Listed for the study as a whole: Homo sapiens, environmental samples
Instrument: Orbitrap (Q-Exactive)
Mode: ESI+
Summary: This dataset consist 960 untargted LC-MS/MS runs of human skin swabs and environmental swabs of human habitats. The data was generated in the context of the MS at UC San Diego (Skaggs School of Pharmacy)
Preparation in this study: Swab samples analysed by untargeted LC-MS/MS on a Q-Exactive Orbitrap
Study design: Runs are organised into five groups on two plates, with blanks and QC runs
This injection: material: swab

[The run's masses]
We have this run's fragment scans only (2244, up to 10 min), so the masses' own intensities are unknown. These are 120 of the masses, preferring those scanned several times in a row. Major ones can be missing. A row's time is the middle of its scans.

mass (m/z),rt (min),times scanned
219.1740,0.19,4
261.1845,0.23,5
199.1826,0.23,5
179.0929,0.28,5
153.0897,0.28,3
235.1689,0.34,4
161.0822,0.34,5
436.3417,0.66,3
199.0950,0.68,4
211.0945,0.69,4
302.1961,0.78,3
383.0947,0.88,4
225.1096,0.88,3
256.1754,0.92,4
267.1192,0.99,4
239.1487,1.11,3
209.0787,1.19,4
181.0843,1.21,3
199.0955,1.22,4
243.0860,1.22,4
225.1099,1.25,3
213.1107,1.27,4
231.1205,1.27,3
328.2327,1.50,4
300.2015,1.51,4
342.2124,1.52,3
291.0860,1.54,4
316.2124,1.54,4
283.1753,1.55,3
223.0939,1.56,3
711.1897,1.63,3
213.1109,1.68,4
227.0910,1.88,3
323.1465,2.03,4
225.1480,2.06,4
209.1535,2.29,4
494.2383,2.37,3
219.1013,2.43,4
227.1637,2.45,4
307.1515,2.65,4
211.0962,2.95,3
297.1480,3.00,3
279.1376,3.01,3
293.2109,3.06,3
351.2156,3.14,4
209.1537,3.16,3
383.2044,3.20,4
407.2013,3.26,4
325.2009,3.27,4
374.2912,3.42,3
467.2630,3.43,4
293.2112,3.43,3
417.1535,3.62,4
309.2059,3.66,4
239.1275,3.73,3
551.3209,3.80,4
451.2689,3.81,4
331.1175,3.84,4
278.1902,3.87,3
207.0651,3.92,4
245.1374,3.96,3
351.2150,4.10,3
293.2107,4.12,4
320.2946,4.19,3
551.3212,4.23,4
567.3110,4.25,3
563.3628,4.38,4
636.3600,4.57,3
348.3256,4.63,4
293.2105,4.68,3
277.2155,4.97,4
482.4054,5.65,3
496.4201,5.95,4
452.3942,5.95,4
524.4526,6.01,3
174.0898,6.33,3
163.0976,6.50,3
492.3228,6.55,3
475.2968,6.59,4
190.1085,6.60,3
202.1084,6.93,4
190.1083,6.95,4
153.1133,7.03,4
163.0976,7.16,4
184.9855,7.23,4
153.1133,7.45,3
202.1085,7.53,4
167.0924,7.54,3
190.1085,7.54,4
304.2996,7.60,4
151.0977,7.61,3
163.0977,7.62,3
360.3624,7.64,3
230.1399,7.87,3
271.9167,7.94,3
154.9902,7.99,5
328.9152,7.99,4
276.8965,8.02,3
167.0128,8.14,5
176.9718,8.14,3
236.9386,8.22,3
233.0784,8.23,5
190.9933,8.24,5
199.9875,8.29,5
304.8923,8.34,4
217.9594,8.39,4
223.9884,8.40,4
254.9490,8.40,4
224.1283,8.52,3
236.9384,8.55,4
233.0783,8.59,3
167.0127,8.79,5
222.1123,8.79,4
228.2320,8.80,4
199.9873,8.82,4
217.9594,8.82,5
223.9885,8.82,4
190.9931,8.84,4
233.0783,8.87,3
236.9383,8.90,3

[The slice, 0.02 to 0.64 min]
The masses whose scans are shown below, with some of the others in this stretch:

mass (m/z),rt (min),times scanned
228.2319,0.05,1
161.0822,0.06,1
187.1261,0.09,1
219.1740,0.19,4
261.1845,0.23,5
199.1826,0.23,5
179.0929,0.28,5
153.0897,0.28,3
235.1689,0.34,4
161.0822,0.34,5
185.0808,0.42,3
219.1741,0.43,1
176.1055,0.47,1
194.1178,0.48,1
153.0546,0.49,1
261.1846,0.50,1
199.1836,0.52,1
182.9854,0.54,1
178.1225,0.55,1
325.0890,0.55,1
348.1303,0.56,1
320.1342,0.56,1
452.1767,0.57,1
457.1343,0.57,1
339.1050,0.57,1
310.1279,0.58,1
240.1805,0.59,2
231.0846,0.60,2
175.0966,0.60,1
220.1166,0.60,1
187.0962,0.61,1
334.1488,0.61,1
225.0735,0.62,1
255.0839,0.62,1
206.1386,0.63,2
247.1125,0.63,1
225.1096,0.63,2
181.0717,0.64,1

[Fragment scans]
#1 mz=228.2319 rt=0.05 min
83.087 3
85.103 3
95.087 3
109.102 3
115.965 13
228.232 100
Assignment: The ion is C14H30NO+. This scan alone may not settle the call.

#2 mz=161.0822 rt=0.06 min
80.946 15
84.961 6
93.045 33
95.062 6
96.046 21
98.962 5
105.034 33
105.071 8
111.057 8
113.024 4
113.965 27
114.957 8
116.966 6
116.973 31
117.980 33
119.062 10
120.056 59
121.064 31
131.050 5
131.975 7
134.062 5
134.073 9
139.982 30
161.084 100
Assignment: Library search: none. Formula: undetermined. By mass alone: 120.056 C6H6N3+, 93.045 C5H5N2+.

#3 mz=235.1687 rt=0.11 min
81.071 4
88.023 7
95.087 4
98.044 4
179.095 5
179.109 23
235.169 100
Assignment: Ion formula probably C15H23O2+.

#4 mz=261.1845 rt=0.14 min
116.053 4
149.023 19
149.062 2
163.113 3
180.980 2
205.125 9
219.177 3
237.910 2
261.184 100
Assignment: Ion formula probably C17H25O2+. This scan alone may not settle the call.

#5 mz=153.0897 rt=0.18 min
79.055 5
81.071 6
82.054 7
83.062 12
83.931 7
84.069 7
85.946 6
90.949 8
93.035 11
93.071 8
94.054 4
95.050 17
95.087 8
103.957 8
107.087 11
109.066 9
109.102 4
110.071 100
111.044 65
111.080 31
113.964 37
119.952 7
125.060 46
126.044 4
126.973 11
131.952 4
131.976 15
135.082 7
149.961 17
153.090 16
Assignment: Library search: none. Formula: undetermined. Mass differences fit C2H2O to 111.080. By mass alone: 125.060 C7H9O2+, 111.044 C6H7O2+, 95.050 C6H7O+.

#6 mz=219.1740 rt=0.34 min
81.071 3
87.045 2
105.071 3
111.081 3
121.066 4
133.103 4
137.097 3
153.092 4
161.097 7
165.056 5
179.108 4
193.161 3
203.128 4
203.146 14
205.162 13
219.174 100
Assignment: Ion formula probably C15H23O+.

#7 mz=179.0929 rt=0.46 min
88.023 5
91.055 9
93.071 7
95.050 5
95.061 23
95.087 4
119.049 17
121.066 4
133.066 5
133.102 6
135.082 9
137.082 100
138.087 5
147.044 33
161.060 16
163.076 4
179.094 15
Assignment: Ion formula probably C8H11N4O+. This scan alone may not settle the call.
Fragment ions:
  m/z 95.061 C5H7N2+ loss of C3H4N2O
  m/z 137.082 C6H9N4+ loss of C2H2O
  m/z 179.094 C8H11N4O+ precursor

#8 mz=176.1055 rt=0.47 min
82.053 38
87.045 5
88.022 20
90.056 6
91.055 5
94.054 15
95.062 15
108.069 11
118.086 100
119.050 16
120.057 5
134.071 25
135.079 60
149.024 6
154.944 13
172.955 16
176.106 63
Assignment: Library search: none. Formula: undetermined. By mass alone: 134.071 C7H8N3+.

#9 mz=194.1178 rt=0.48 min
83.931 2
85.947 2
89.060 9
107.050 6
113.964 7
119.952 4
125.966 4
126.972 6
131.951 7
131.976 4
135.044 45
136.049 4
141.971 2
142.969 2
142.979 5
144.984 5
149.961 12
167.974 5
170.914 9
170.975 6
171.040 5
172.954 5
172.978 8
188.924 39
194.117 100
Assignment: Ion formula probably C11H16NO2+.

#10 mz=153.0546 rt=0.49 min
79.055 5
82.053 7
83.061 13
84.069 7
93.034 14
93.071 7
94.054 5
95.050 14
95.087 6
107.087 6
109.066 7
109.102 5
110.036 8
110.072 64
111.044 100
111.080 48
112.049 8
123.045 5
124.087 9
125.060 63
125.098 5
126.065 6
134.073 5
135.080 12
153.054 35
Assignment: Ion C8H9O3+, likely [M+H]+ of C8H8O3; structure open.
Fragment ions:
  m/z 93.034 C6H5O+ loss of C2H4O2
  m/z 95.050 C6H7O+ loss of C2H2O2
  m/z 111.044 C6H7O2+ loss of C2H2O
  m/z 125.060 C7H9O2+ loss of CO
  m/z 153.054 C8H9O3+ precursor
Possible structures for C8H8O3 [M+H]+ (probability):
  Vanillin, COc1cc(C=O)ccc1O, p=12%
  not listed, p=88%

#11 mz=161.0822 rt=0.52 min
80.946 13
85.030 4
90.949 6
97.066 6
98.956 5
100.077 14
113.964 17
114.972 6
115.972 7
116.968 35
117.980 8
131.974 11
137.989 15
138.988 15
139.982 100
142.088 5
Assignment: The ion is C8H9N4+. This scan alone may not settle the call. Some main peaks are unassigned, so the spectrum may be mixed.

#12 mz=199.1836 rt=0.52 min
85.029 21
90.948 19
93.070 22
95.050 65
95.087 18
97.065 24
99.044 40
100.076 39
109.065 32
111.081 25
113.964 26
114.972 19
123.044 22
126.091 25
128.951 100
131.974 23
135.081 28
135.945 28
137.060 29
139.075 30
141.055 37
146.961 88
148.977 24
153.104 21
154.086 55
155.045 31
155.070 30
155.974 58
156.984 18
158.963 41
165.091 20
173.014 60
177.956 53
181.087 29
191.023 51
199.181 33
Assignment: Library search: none. Formula: undetermined.

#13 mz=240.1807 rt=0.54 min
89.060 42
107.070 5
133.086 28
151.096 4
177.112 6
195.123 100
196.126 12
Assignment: [M+NH4]+ of C10H22O5, probably 3,6,9,12-Tetraoxatetradecan-1-ol, CCOCCOCCOCCOCCO. Class: Organooxygen compounds.
Fragment ions:
  m/z 89.060 C4H9O2+
  m/z 107.070 C4H11O3+ from *OCCOCCO
  m/z 151.096 C6H15O4+ from *OCCOCCOCCO
  m/z 177.112 C8H17O4+
  m/z 195.123 C8H19O5+ loss of C2H7N
Possible structures for C10H22O5 [M+NH4]+ (probability):
  3,6,9,12-Tetraoxatetradecan-1-ol, CCOCCOCCOCCOCCO, p=73%
  not listed, p=27%

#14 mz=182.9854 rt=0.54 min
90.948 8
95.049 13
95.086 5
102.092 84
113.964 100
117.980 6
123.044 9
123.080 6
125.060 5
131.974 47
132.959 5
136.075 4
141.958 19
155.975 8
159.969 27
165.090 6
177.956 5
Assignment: Reads as iron adduct ion (FeC5H7N2O2+).

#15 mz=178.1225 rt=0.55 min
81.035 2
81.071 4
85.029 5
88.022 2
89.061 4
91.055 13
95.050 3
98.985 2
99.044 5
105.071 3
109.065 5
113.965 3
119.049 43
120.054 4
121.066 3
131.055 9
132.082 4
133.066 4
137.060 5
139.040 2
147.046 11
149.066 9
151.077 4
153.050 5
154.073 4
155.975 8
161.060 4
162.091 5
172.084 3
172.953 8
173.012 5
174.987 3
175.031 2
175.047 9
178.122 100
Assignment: Ion C11H16NO+, likely [M+H]+ of C11H15NO; structure open.

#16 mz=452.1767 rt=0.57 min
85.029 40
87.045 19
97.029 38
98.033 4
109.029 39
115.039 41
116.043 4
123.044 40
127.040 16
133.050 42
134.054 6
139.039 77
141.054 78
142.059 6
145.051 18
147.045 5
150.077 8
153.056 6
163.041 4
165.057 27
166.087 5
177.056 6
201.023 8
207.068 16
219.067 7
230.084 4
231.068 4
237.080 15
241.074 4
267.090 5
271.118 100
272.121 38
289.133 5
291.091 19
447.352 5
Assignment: Ion formula probably C18H30NO12+.
Fragment ions:
  m/z 85.029 C4H5O2+
  m/z 97.029 C5H5O2+
  m/z 109.029 C6H5O2+
  m/z 115.039 C5H7O3+
  m/z 123.044 C7H7O2+
  m/z 133.050 C5H9O4+
  m/z 139.039 C7H7O3+
  m/z 141.054 C7H9O3+
  m/z 165.057 C12H7N+•
  m/z 207.068 C14H9NO+•
  m/z 271.118 C13H19O6+ loss of C5H11NO6

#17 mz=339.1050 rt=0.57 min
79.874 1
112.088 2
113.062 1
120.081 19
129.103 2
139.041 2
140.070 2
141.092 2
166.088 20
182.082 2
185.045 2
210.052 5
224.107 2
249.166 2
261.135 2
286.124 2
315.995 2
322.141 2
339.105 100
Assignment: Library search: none. Formula: undetermined. By mass alone: 129.103 C6H13N2O+, 120.081 C8H10N+.

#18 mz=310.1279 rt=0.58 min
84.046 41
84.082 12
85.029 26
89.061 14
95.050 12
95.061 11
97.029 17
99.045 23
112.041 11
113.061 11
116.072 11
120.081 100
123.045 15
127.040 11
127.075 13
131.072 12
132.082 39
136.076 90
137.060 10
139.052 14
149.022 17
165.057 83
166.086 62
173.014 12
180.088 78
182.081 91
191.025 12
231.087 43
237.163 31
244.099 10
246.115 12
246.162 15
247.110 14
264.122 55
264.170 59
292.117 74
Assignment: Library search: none. Ranked ion formulas (unconfirmed): C15H20NO6+ 0.93. Top candidate: [M+H]+ of C15H19NO6. If C15H20NO6+: peaks explained: 292.117 C15H18NO5+, 264.122 C14H18NO4+, 231.087 C10H15O6+, 182.081 C9H12NO3+, 166.086 C9H12NO2+, 137.060 C8H9O2+, 136.076 C8H10NO+, 127.075 C7H11O2+, 127.040 C6H7O3+, 123.045 C7H7O2+, 120.081 C8H10N+, 99.045 C5H7O2+, 85.029 C4H5O2+. Mass differences fit H2O to 292.117, CH2O2 to 264.122.

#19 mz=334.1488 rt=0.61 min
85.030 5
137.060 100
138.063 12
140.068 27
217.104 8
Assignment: [M+NH4]+ of C14H20O8; a weak lead is vanilloloside, COc1cc(CO)ccc1OC1OC(CO)C(O)C(O)C1O or something close to it.
Fragment ions:
  m/z 137.060 C8H9O2+ loss of C6H15NO6
Possible structures for C14H20O8 [M+NH4]+ (probability):
  vanilloloside, COc1cc(CO)ccc1OC1OC(CO)C(O)C(O)C1O, p=25%
  COc1ccc(CO)cc1OC1OC(CO)C(O)C(O)C1O (in silico), p=3%
  not listed, p=72%

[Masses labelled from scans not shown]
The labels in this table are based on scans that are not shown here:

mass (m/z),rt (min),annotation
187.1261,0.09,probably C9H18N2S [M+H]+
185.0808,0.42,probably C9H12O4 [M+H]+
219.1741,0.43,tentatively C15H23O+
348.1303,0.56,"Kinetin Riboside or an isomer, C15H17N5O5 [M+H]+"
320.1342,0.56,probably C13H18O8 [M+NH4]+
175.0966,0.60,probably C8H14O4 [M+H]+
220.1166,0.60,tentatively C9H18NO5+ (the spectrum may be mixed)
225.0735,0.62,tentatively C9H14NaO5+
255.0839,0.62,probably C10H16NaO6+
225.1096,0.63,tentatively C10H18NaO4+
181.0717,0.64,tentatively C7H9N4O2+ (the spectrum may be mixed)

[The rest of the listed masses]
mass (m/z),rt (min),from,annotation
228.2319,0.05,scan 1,probably C14H30NO+
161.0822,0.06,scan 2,unknown
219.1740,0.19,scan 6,tentatively C15H23O+
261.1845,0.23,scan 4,tentatively C17H25O2+
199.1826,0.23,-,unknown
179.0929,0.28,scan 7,tentatively C8H11N4O+
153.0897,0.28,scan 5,unknown
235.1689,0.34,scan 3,tentatively C15H23O2+
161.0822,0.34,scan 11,probably C8H9N4+ (the spectrum may be mixed)
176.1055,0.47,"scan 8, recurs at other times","unknown (perhaps background, or a peak's tail)"
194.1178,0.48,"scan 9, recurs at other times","tentatively C11H16NO2+ (perhaps background, or a peak's tail)"
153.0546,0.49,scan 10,probably C8H8O3 [M+H]+
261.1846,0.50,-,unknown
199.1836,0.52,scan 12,unknown
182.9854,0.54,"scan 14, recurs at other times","probably an iron adduct ion (perhaps background, or a peak's tail)"
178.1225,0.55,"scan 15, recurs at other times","probably C11H15NO [M+H]+ (perhaps background, or a peak's tail)"
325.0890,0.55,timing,probably [M+Na]+ of the molecule that gives 320.1342 (C13H18O8)
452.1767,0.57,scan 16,tentatively C18H30NO12+
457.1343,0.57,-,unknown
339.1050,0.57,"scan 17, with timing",probably [M+Na]+ of the molecule that gives 334.1488 (tentatively vanilloloside or an isomer)
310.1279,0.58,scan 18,unknown
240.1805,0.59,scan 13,"likely 3,6,9,12-Tetraoxatetradecan-1-ol, C10H22O5 [M+NH4]+, usually a lab contaminant"
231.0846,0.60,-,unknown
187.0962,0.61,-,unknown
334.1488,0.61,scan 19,"tentatively vanilloloside or an isomer, C14H20O8 [M+NH4]+"
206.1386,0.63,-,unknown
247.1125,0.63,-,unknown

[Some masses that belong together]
- At 0.56 min, 2 masses probably come from one molecule, C13H18O8: 320.1342 [M+NH4]+ and 325.0890 [M+Na]+.
- At 0.61 min, 2 masses probably come from one molecule, tentatively vanilloloside or an isomer (C14H20O8): 334.1488 [M+NH4]+ and 339.1050 [M+Na]+.